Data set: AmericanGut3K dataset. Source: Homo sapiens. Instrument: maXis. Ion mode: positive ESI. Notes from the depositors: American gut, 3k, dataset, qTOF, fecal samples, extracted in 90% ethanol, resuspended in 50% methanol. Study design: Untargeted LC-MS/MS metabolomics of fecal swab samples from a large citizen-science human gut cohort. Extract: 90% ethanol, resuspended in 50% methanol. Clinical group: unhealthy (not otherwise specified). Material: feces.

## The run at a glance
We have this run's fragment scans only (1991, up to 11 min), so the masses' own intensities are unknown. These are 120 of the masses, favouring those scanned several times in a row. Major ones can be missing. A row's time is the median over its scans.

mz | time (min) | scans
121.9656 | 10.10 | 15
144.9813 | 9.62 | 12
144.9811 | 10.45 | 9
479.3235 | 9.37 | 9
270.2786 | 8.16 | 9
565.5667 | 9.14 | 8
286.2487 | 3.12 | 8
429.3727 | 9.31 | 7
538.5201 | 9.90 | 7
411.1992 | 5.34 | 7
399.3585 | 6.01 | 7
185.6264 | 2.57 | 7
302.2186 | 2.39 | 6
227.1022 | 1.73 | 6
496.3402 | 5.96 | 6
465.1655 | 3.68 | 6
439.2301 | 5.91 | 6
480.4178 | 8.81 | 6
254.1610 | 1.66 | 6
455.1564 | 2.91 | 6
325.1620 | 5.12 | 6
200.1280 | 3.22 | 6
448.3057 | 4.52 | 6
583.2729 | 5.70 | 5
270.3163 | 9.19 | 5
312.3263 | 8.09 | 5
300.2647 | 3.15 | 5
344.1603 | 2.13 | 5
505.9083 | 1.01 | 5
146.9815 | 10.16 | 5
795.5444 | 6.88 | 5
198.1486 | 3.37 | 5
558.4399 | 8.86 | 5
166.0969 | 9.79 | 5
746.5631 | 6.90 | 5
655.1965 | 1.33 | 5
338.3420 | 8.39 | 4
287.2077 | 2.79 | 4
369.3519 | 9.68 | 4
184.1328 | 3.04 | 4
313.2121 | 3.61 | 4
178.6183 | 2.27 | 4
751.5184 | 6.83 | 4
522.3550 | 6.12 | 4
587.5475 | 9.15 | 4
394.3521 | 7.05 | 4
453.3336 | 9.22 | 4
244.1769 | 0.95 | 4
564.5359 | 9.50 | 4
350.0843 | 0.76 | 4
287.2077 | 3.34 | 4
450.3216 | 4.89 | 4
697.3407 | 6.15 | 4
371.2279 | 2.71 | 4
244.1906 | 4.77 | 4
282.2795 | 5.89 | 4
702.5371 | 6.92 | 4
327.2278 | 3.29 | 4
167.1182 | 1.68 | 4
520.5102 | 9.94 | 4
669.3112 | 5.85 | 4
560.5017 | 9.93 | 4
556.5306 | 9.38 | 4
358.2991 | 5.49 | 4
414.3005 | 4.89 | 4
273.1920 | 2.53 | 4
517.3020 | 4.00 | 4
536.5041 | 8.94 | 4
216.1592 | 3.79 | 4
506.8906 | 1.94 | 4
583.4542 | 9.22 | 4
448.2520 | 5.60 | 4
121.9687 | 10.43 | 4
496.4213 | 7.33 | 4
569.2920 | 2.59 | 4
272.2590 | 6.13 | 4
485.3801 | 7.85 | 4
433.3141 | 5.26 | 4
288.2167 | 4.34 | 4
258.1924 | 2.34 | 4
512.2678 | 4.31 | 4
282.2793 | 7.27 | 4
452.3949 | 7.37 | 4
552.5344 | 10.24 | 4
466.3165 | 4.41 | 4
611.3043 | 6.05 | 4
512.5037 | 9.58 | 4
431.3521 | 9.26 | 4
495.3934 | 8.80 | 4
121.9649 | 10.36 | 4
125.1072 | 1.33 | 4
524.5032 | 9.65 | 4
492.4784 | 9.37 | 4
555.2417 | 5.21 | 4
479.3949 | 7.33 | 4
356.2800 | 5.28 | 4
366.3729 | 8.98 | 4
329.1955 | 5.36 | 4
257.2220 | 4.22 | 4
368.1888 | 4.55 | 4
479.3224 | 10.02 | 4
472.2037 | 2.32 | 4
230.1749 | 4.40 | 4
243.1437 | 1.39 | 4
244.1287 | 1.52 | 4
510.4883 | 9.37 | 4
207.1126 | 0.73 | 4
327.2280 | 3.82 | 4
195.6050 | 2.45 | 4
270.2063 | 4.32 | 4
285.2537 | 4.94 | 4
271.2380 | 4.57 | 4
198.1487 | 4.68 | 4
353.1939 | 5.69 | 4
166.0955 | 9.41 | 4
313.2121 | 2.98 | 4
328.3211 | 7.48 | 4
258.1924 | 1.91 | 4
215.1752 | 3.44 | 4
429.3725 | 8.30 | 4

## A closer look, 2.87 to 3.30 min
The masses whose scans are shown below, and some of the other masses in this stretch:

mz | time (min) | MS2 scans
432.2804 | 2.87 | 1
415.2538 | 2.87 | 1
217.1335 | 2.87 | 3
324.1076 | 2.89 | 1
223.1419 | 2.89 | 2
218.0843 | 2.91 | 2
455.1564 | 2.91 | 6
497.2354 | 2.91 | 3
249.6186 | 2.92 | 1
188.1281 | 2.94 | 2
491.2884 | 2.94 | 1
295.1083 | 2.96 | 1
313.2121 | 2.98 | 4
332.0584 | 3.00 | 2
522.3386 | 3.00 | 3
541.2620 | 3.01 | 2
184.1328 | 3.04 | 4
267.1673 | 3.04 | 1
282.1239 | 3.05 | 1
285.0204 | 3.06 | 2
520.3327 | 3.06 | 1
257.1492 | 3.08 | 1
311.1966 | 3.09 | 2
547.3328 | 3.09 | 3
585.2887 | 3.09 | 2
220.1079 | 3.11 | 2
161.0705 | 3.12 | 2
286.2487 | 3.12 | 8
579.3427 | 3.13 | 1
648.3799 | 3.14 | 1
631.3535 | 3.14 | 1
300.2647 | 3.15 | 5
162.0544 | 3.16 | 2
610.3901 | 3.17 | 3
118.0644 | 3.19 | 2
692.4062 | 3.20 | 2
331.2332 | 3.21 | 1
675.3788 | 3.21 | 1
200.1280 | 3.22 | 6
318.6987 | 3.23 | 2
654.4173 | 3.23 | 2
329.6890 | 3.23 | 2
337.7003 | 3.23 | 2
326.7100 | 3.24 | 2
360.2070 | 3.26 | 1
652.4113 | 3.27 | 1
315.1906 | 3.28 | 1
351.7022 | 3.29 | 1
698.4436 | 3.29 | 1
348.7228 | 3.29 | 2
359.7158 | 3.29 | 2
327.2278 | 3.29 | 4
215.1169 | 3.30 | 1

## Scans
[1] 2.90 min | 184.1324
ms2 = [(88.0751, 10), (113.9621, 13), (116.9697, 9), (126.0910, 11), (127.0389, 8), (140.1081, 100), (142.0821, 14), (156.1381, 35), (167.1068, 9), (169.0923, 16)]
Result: The ion is C10H18NO2+. A better scan would help confirm this.

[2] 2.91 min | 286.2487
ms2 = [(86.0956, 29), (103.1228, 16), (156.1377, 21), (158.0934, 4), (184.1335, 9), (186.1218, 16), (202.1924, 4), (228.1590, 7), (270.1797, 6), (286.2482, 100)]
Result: Ion C15H32N3O2+, likely [M+H]+ of C15H31N3O2; structure open. Estimated probability 0.95.
Possible structures for C15H31N3O2 [M+H]+ (probability):
  CCCC(=O)NC(C(=O)NCCCCCN)C(C)CC (in silico): 10%
  something else: 90%
Fragment ions:
  86.0956 C5H12N+
  103.1228 C5H15N2+
  156.1377 C9H18NO+
  184.1335 C10H18NO2+
  286.2482 precursor

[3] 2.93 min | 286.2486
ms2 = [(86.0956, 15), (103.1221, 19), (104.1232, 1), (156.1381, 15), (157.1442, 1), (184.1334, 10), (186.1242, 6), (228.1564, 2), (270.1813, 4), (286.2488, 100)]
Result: Ion C15H32N3O2+, likely [M+H]+ of C15H31N3O2; structure open. Estimated probability 0.98.
Possible structures for C15H31N3O2 [M+H]+ (probability):
  CCCC(=O)NC(C(=O)NCCCCCN)C(C)CC (in silico): 10%
  something else: 90%
Fragment ions:
  86.0956 C5H12N+
  103.1221 C5H15N2+
  156.1381 C9H18NO+
  184.1334 C10H18NO2+
  286.2488 precursor

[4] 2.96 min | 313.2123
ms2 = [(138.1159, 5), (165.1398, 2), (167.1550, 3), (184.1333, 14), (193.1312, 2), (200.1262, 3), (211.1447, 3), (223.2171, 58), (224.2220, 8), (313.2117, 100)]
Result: Ion formula probably C16H29N2O4+. Another ion of the same compound would help confirm this. Estimated probability 0.63.
Fragment ions:
  184.1333 C10H18NO2+
  223.2171 C14H27N2+ (C2H2O4 lost)
  313.2117 precursor

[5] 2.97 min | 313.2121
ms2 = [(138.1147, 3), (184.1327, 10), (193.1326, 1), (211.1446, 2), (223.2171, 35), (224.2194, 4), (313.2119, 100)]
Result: Ion C16H29N2O4+; neutral C16H28N2O4, RDBE 4; structure open.
Fragment ions:
  184.1327 C10H18NO2+
  193.1326 C11H17N2O+
  211.1446 C11H19N2O2+
  223.2171 C14H27N2+ (C2H2O4 lost)
  313.2119 precursor

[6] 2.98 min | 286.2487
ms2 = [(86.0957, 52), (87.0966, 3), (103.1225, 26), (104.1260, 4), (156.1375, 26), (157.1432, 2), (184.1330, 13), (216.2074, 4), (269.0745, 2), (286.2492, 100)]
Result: Ion C15H32N3O2+, likely [M+H]+ of C15H31N3O2; structure open. Estimated probability 0.96.
Possible structures for C15H31N3O2 [M+H]+ (probability):
  CCCC(=O)NC(C(=O)NCCCCCN)C(C)CC (in silico): 10%
  something else: 90%
Fragment ions:
  86.0957 C5H12N+
  103.1225 C5H15N2+
  156.1375 C9H18NO+
  184.1330 C10H18NO2+
  286.2492 precursor

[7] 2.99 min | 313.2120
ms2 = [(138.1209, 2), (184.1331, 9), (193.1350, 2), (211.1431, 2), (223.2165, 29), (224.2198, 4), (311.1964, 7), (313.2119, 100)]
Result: Ion formula probably C16H29N2O4+. Another ion of the same compound would help confirm this. Estimated probability 0.60.
Fragment ions:
  184.1331 C10H18NO2+
  211.1431 C11H19N2O2+
  223.2165 C14H27N2+ (C2H2O4 lost)
  313.2119 precursor

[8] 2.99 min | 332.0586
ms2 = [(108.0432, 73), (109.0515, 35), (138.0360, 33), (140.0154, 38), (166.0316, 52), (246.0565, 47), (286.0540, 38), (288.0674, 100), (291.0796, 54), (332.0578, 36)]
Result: Losses from the precursor: CO2 to 288.0674, C3H2O3 to 246.0565.

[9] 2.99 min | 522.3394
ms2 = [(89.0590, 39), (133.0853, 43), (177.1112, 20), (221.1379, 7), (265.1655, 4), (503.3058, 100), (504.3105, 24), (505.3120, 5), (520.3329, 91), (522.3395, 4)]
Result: Tentatively undecaethylene glycol, OCCOCCOCCOCCOCCOCCOCCOCCOCCOCCOCCO (C22H46O12, [M+NH4]+). What was isolated is the M+2 isotope of that ion. Estimated probability 0.68.

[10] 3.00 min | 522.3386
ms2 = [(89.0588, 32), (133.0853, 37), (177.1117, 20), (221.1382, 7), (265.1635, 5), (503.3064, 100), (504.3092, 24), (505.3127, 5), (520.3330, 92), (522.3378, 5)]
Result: Tentatively undecaethylene glycol, OCCOCCOCCOCCOCCOCCOCCOCCOCCOCCOCCO (C22H46O12, [M+NH4]+). What was isolated is the M+2 isotope of that ion. Estimated probability 0.69.

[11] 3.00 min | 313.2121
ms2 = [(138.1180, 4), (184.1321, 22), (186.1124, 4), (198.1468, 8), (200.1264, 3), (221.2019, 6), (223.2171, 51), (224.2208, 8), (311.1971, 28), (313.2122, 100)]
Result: Formula only (level 4): C16H28N2O4, [M+H]+.
Fragment ions:
  184.1321 C10H18NO2+
  186.1124 C9H16NO3+
  200.1264 C10H18NO3+
  223.2171 C14H27N2+ (C2H2O4 lost)
  313.2122 precursor

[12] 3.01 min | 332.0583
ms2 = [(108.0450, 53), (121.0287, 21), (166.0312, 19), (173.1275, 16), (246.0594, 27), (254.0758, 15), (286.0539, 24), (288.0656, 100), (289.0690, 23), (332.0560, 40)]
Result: Unassigned.

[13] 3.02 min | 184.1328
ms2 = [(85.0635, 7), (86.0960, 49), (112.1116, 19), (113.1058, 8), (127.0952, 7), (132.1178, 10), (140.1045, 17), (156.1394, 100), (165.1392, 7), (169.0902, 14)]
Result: Ion C10H18NO2+, likely [M+H]+ of C10H17NO2; structure open.

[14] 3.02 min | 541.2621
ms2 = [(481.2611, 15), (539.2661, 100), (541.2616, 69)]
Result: Ion formula probably C22H46KO12+. A better scan would help confirm this.

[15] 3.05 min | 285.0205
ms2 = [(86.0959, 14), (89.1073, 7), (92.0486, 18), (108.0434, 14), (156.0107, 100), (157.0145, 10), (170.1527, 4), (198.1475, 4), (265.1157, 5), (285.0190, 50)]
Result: [M+H]+ of C10H9ClN4O2S, probably Sulfachloropyridazine, Nc1ccc(S(=O)(=O)Nc2ccc(Cl)nn2)cc1. Estimated probability 0.87.
Possible structures for C10H9ClN4O2S [M+H]+ (probability):
  Sulfachloropyridazine, Nc1ccc(S(=O)(=O)Nc2ccc(Cl)nn2)cc1: 87%
  Sulfaclozine, Nc1ccc(S(=O)(=O)Nc2cncc(Cl)n2)cc1: 4%
  something else: 9%
Fragment ions:
  92.0486 C6H6N+ (piece *c1ccc(N)cc1)
  108.0434 C6H6NO+
  156.0107 C6H6NO2S+ (piece *S(=O)(=O)c1ccc(N)cc1)
  285.0190 precursor

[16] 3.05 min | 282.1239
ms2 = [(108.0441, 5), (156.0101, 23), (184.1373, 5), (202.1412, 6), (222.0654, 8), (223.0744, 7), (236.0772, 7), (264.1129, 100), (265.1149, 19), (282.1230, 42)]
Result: Ion C16H16N3O2+, likely [M+H]+ of C16H15N3O2; structure open. Estimated probability 0.88.
Fragment ions:
  108.0441 C6H6NO+
  222.0654 C13H8N3O+ (C3H8O lost)
  223.0744 C15H11O2+ (CH5N3 lost)
  264.1129 C16H14N3O+ (H2O lost)
  282.1230 precursor

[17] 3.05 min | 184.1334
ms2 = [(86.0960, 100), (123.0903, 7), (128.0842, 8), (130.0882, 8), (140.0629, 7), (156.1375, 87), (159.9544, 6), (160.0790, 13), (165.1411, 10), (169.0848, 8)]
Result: Ion C10H18NO2+, likely [M+H]+ of C10H17NO2; structure open. Estimated probability 0.92.
Fragment ions:
  86.0960 C5H12N+ (C5H6O2 lost)
  156.1375 C9H18NO+ (CO lost)

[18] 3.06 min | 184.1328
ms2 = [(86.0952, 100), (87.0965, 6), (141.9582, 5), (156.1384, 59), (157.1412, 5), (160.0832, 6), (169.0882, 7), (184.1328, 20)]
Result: Ion C10H18NO2+, likely [M+H]+ of C10H17NO2; structure open. A better scan would help confirm this. Estimated probability 0.86.
Fragment ions:
  86.0952 C5H12N+ (C5H6O2 lost)
  156.1384 C9H18NO+ (CO lost)
  184.1328 precursor

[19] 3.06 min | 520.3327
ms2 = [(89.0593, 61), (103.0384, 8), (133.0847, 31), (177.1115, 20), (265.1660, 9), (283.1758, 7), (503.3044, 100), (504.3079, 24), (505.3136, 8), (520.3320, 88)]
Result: [M+NH4]+ of C22H46O12, probably undecaethylene glycol, OCCOCCOCCOCCOCCOCCOCCOCCOCCOCCOCCO. Estimated probability 0.82. Likely class: Organooxygen compounds.
Possible structures for C22H46O12 [M+NH4]+ (probability):
  undecaethylene glycol, OCCOCCOCCOCCOCCOCCOCCOCCOCCOCCOCCO: 82%
  something else: 18%
Fragment ions:
  89.0593 C4H9O2+ (piece *CCOCCO)
  103.0384 C4H7O3+
  133.0847 C6H13O3+ (piece *CCOCCOCCO)
  177.1115 C8H17O4+ (piece *CCOCCOCCOCCO)
  283.1758 C12H27O7+ (piece *OCCOCCOCCOCCOCCOCCO)
  503.3044 C22H47O12+ (NH3 lost)
  520.3320 precursor

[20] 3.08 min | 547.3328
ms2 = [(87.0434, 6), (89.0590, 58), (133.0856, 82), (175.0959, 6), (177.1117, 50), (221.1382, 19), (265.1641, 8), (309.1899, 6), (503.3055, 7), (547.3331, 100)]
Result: [M+H]+ of C24H50O13, probably dodecaethylene glycol, OCCOCCOCCOCCOCCOCCOCCOCCOCCOCCOCCOCCO. Estimated probability 0.71.
Possible structures for C24H50O13 [M+H]+ (probability):
  dodecaethylene glycol, OCCOCCOCCOCCOCCOCCOCCOCCOCCOCCOCCOCCO: 71%
  something else: 29%
Fragment ions:
  87.0434 C4H7O2+
  89.0590 C4H9O2+ (piece *CCOCCO)
  133.0856 C6H13O3+ (piece *CCOCCOCCO)
  175.0959 C8H15O4+
  177.1117 C8H17O4+ (piece *CCOCCOCCOCCO)
  221.1382 C10H21O5+ (piece *CCOCCOCCOCCOCCO)
  265.1641 C12H25O6+ (piece *CCOCCOCCOCCOCCOCCO)
  309.1899 C14H29O7+ (piece *CCOCCOCCOCCOCCOCCOCCO)
  503.3055 C22H47O12+ (C2H4O lost)
  547.3331 precursor

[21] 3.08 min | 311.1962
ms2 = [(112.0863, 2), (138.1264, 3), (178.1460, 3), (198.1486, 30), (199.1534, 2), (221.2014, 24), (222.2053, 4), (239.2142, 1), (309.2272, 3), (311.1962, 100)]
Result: Formula candidates: C16H27N2O4+, score 0.79. The first would be C16H26N2O4 as [M+H]+. Assuming C16H27N2O4+: peaks explained: 221.2014 C14H25N2+, 198.1486 C11H20NO2+, 138.1264 C9H16N+.

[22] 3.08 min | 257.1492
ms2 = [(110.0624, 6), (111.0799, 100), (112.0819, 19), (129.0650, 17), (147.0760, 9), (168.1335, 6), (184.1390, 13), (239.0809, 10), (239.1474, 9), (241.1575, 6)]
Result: Ion C12H21N2O4+, likely [M+H]+ of C12H20N2O4; structure open. Estimated probability 0.81. Likely class: Carboxylic acids and derivatives.
Possible structures for C12H20N2O4 [M+H]+ (probability):
  N(2)-[(2E)-3-methylhex-2-enoyl]-glutamine, CCCC(C)=CC(=O)NC(CCC(N)=O)C(=O)O: 7%
  C=CCCCCC(=O)NC(CCC(N)=O)C(=O)O (in silico): 4%
  something else: 89%
Fragment ions:
  111.0799 C7H11O+
  129.0650 C5H9N2O2+
  147.0760 C5H11N2O3+

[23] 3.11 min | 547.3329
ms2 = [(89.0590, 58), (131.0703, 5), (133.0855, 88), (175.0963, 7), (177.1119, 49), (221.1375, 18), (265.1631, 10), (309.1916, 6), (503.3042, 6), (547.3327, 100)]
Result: [M+H]+ of C24H50O13, probably dodecaethylene glycol, OCCOCCOCCOCCOCCOCCOCCOCCOCCOCCOCCOCCO. Estimated probability 0.71.
Possible structures for C24H50O13 [M+H]+ (probability):
  dodecaethylene glycol, OCCOCCOCCOCCOCCOCCOCCOCCOCCOCCOCCOCCO: 71%
  something else: 29%
Fragment ions:
  89.0590 C4H9O2+ (piece *CCOCCO)
  131.0703 C6H11O3+
  133.0855 C6H13O3+ (piece *CCOCCOCCO)
  175.0963 C8H15O4+
  177.1119 C8H17O4+ (piece *CCOCCOCCOCCO)
  221.1375 C10H21O5+ (piece *CCOCCOCCOCCOCCO)
  265.1631 C12H25O6+ (piece *CCOCCOCCOCCOCCOCCO)
  503.3042 C22H47O12+ (C2H4O lost)
  547.3327 precursor

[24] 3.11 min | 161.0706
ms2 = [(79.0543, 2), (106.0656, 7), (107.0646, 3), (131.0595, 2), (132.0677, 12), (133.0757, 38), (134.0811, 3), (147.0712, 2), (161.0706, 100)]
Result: Ion C9H9N2O+, likely [M+H]+ of C9H8N2O; structure open. Estimated probability 0.97.
Possible structures for C9H8N2O [M+H]+ (probability):
  N-(1H-indol-3-yl)formamide, O=CNc1c[nH]c2ccccc12: 20%
  4-(1,3-oxazol-5-yl)aniline, Nc1ccc(-c2cnco2)cc1: 4%
  something else: 76%
Fragment ions:
  79.0543 C6H7+ (C3H2N2O lost)
  106.0656 C7H8N+ (C2HNO lost)
  131.0595 C8H7N2+ (CH2O lost)
  132.0677 C8H8N2+•
  133.0757 C8H9N2+ (CO lost)
  161.0706 precursor

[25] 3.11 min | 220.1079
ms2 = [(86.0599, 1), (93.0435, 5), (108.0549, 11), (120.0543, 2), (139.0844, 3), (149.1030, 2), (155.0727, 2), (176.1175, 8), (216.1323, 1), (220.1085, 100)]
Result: Ion formula probably C11H14N3O2+. Estimated probability 0.60.
Fragment ions:
  86.0599 C4H8NO+
  93.0435 C5H5N2+
  108.0549 C5H6N3+
  120.0543 C6H6N3+
  176.1175 C10H14N3+ (CO2 lost)
  220.1085 precursor

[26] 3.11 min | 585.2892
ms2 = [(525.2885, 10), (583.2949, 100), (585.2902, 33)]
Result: Comes out with scan 20, and the two masses fit one molecule, C24H50O13, as [M+H]+ there and [M+K]+ here. The ion is then C24H50KO13+.

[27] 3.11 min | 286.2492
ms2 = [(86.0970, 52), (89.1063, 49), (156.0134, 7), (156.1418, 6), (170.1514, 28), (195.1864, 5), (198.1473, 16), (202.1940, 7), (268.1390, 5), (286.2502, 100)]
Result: Losses from the precursor: C3H9NO2 to 195.1864. Low-mass fragments fit 89.1063 C4H13N2+, 86.0970 C5H12N+.

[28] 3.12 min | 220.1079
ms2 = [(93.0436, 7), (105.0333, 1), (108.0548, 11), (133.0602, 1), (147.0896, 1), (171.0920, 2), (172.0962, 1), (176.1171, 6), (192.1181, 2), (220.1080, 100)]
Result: Ion C11H14N3O2+, likely [M+H]+ of C11H13N3O2; structure open. Estimated probability 0.83.
Fragment ions:
  93.0436 C5H5N2+
  105.0333 C7H5O+
  108.0548 C5H6N3+
  176.1171 C10H14N3+ (CO2 lost)
  220.1080 precursor

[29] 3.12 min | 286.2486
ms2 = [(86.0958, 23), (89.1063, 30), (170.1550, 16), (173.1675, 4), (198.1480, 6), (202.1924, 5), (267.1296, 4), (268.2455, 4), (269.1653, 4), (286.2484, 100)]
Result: Ion formula probably C15H32N3O2+. Estimated probability 0.76. Likely class: Carboxylic acids and derivatives. A better scan would help confirm this.
Fragment ions:
  86.0958 C5H12N+
  89.1063 C4H13N2+
  198.1480 C11H20NO2+ (C4H12N2 lost)
  286.2484 precursor

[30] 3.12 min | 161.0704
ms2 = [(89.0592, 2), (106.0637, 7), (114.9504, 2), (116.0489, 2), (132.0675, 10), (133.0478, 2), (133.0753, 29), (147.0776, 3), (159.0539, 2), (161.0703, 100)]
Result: Ion C9H9N2O+, likely [M+H]+ of C9H8N2O; structure open. Estimated probability 0.96.
Possible structures for C9H8N2O [M+H]+ (probability):
  N-(1H-indol-3-yl)formamide, O=CNc1c[nH]c2ccccc12: 20%
  4-(1,3-oxazol-5-yl)aniline, Nc1ccc(-c2cnco2)cc1: 4%
  something else: 76%
Fragment ions:
  116.0489 C8H6N+ (CH3NO lost)
  132.0675 C8H8N2+•
  133.0753 C8H9N2+ (CO lost)
  161.0703 precursor

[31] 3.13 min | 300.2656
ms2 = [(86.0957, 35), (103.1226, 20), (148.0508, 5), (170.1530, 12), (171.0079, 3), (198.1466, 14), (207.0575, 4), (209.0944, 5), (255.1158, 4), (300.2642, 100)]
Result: Ion C16H34N3O2+, likely [M+H]+ of C16H33N3O2; structure open. A better scan would help confirm this. Estimated probability 0.87.
Fragment ions:
  86.0957 C5H12N+
  103.1226 C5H15N2+
  170.1530 C10H20NO+
  300.2642 precursor

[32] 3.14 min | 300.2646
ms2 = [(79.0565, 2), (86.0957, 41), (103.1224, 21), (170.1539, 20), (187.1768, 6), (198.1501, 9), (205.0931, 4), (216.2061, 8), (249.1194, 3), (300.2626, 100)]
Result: Formula candidates: C16H34N3O2+, score 0.17. Low-mass fragments fit 170.1539 C10H20NO+, 103.1224 C5H15N2+, 86.0957 C5H12N+.

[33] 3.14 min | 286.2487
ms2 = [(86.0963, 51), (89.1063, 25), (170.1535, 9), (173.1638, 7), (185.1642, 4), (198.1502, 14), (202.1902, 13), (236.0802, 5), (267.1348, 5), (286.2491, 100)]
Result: Ion C15H32N3O2+, likely [M+H]+ of C15H31N3O2; structure open. A better scan would help confirm this. Estimated probability 0.89.
Fragment ions:
  86.0963 C5H12N+
  89.1063 C4H13N2+
  170.1535 C10H20NO+
  173.1638 C9H21N2O+
  185.1642 C10H21N2O+
  202.1902 C10H24N3O+ (C5H8O lost)
  286.2491 precursor

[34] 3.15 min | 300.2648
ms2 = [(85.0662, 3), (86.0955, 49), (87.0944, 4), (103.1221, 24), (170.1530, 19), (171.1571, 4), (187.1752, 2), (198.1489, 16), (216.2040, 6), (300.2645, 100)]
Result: Ion C16H34N3O2+, likely [M+H]+ of C16H33N3O2; structure open. Estimated probability 0.90.
Fragment ions:
  86.0955 C5H12N+
  103.1221 C5H15N2+
  170.1530 C10H20NO+
  198.1489 C11H20NO2+
  300.2645 precursor

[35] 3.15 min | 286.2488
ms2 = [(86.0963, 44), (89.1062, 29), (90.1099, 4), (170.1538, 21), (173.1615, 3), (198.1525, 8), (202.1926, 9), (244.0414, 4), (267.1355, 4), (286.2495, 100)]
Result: Ion formula probably C15H32N3O2+. Estimated probability 0.78.
Fragment ions:
  86.0963 C5H12N+
  89.1062 C4H13N2+
  170.1538 C10H20NO+
  286.2495 precursor

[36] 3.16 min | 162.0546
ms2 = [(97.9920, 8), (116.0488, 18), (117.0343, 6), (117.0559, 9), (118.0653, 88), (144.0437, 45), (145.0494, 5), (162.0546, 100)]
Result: Level 2: Indole-3-carboxylic acid | C9H7NO2 | [M+H]+ | c1cccc2c(C(=O)O)c[nH]c12.
Fragment ions:
  116.0488 C8H6N+ (CH2O2 lost)
  118.0653 C8H8N+ (CO2 lost)
  144.0437 C9H6NO+ (H2O lost)
  162.0546 precursor

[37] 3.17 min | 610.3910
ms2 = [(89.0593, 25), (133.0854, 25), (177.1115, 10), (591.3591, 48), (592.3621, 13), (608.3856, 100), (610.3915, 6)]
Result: [M+NH4]+ of C26H54O14, probably HO-PEG13-OH, OCCOCCOCCOCCOCCOCCOCCOCCOCCOCCOCCOCCOCCO. What was isolated is the M+2 isotope of that ion. Estimated probability 0.74.

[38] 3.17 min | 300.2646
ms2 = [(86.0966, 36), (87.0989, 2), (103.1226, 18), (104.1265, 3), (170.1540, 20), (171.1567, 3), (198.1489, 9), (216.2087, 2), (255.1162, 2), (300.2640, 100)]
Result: Ion C16H34N3O2+, likely [M+H]+ of C16H33N3O2; structure open. Estimated probability 0.91.
Fragment ions:
  86.0966 C5H12N+
  103.1226 C5H15N2+
  170.1540 C10H20NO+
  198.1489 C11H20NO2+
  300.2640 precursor

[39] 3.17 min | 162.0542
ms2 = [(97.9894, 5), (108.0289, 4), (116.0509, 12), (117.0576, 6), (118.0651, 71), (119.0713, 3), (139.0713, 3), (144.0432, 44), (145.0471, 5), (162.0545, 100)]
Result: Formula candidates: C9H8NO2+, score 0.96. The first would be C9H7NO2 as [M+H]+. Assuming C9H8NO2+: assigned product ions: 144.0432 C9H6NO+, 118.0651 C8H8N+. Losses from the precursor: H2O to 144.0432, CO2 to 118.0651.

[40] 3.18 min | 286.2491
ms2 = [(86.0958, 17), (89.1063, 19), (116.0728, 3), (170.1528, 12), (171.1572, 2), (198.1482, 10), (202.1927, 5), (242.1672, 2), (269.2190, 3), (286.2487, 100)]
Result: Ion formula probably C15H32N3O2+. A better scan would help confirm this. Estimated probability 0.76.
Fragment ions:
  86.0958 C5H12N+
  89.1063 C4H13N2+
  170.1528 C10H20NO+
  198.1482 C11H20NO2+ (C4H12N2 lost)
  286.2487 precursor

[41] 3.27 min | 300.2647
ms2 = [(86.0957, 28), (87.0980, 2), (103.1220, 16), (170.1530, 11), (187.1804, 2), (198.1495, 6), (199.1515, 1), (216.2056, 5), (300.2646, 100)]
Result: Ion C16H34N3O2+, likely [M+H]+ of C16H33N3O2; structure open. Estimated probability 0.94.
Fragment ions:
  86.0957 C5H12N+
  103.1220 C5H15N2+
  170.1530 C10H20NO+
  187.1804 C10H23N2O+
  216.2056 C11H26N3O+ (C5H8O lost)
  300.2646 precursor

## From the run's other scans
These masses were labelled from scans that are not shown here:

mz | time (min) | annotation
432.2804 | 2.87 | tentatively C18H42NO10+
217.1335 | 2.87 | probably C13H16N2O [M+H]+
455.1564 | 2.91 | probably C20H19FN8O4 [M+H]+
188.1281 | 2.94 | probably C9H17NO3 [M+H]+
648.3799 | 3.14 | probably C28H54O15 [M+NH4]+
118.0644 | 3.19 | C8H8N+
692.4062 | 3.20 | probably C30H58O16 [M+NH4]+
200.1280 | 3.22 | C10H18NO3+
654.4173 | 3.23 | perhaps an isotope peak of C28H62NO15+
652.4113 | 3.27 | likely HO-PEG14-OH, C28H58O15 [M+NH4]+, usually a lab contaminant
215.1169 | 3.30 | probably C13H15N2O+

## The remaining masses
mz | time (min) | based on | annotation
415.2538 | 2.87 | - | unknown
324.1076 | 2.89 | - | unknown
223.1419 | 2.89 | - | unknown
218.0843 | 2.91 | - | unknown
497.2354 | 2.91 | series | probably a PEG-type polymer or detergent, in a series with steps of C2H4O
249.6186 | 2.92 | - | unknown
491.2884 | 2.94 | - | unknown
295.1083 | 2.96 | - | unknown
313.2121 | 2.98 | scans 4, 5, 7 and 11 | probably C16H28N2O4 [M+H]+
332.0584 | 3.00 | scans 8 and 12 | unknown
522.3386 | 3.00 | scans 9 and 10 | perhaps an isotope peak of C22H50NO12+
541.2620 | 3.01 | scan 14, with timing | probably [M+K]+ of the molecule that gives 520.3327 (likely undecaethylene glycol), usually a lab contaminant
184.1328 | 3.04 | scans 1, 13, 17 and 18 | probably C10H17NO2 [M+H]+
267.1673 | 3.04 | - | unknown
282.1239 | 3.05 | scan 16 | probably C16H15N3O2 [M+H]+
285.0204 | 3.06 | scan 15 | likely Sulfachloropyridazine, C10H9ClN4O2S [M+H]+, often an added standard
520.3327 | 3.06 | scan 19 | likely undecaethylene glycol, C22H46O12 [M+NH4]+, usually a lab contaminant
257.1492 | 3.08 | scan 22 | probably C12H20N2O4 [M+H]+
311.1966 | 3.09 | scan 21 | unknown
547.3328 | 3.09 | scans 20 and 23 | likely dodecaethylene glycol, C24H50O13 [M+H]+, usually a lab contaminant
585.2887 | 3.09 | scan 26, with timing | probably [M+K]+ of the molecule that gives 547.3328 (likely dodecaethylene glycol), usually a lab contaminant
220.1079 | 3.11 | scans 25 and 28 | probably C11H13N3O2 [M+H]+
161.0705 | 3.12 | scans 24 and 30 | probably C9H8N2O [M+H]+
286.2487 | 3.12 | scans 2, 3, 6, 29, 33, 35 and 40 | probably C15H31N3O2 [M+H]+
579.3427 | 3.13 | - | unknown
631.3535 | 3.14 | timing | probably [M+H]+ of the molecule that gives 648.3799 (C28H54O15)
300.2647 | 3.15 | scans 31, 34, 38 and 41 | probably C16H33N3O2 [M+H]+
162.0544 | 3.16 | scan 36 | putatively Indole-3-carboxylic acid, C9H7NO2 [M+H]+
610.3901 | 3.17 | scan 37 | perhaps an isotope peak of C26H58NO14+
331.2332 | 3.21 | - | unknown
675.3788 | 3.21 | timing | probably [M+H]+ of the molecule that gives 692.4062 (C30H58O16)
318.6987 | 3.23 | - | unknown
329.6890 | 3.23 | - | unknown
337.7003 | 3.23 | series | probably a PEG-type polymer or detergent, in a series with steps of C2H4O
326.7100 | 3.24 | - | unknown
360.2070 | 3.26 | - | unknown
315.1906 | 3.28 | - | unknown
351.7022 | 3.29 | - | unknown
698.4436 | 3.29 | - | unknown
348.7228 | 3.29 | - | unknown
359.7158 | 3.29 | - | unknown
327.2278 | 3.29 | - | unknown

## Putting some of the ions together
- At 3.06 min, 2 masses probably come from one molecule, likely undecaethylene glycol (C22H46O12), usually a lab contaminant: 520.3327 [M+NH4]+ and 541.2620 [M+K]+.
- At 3.09 min, 2 masses probably come from one molecule, likely dodecaethylene glycol (C24H50O13), usually a lab contaminant: 547.3328 [M+H]+ and 585.2887 [M+K]+.
- At 3.14 min, 2 masses probably come from one molecule, C28H54O15: 648.3799 [M+NH4]+ and 631.3535 [M+H]+.
- At 3.20 min, 2 masses probably come from one molecule, C30H58O16: 692.4062 [M+NH4]+ and 675.3788 [M+H]+.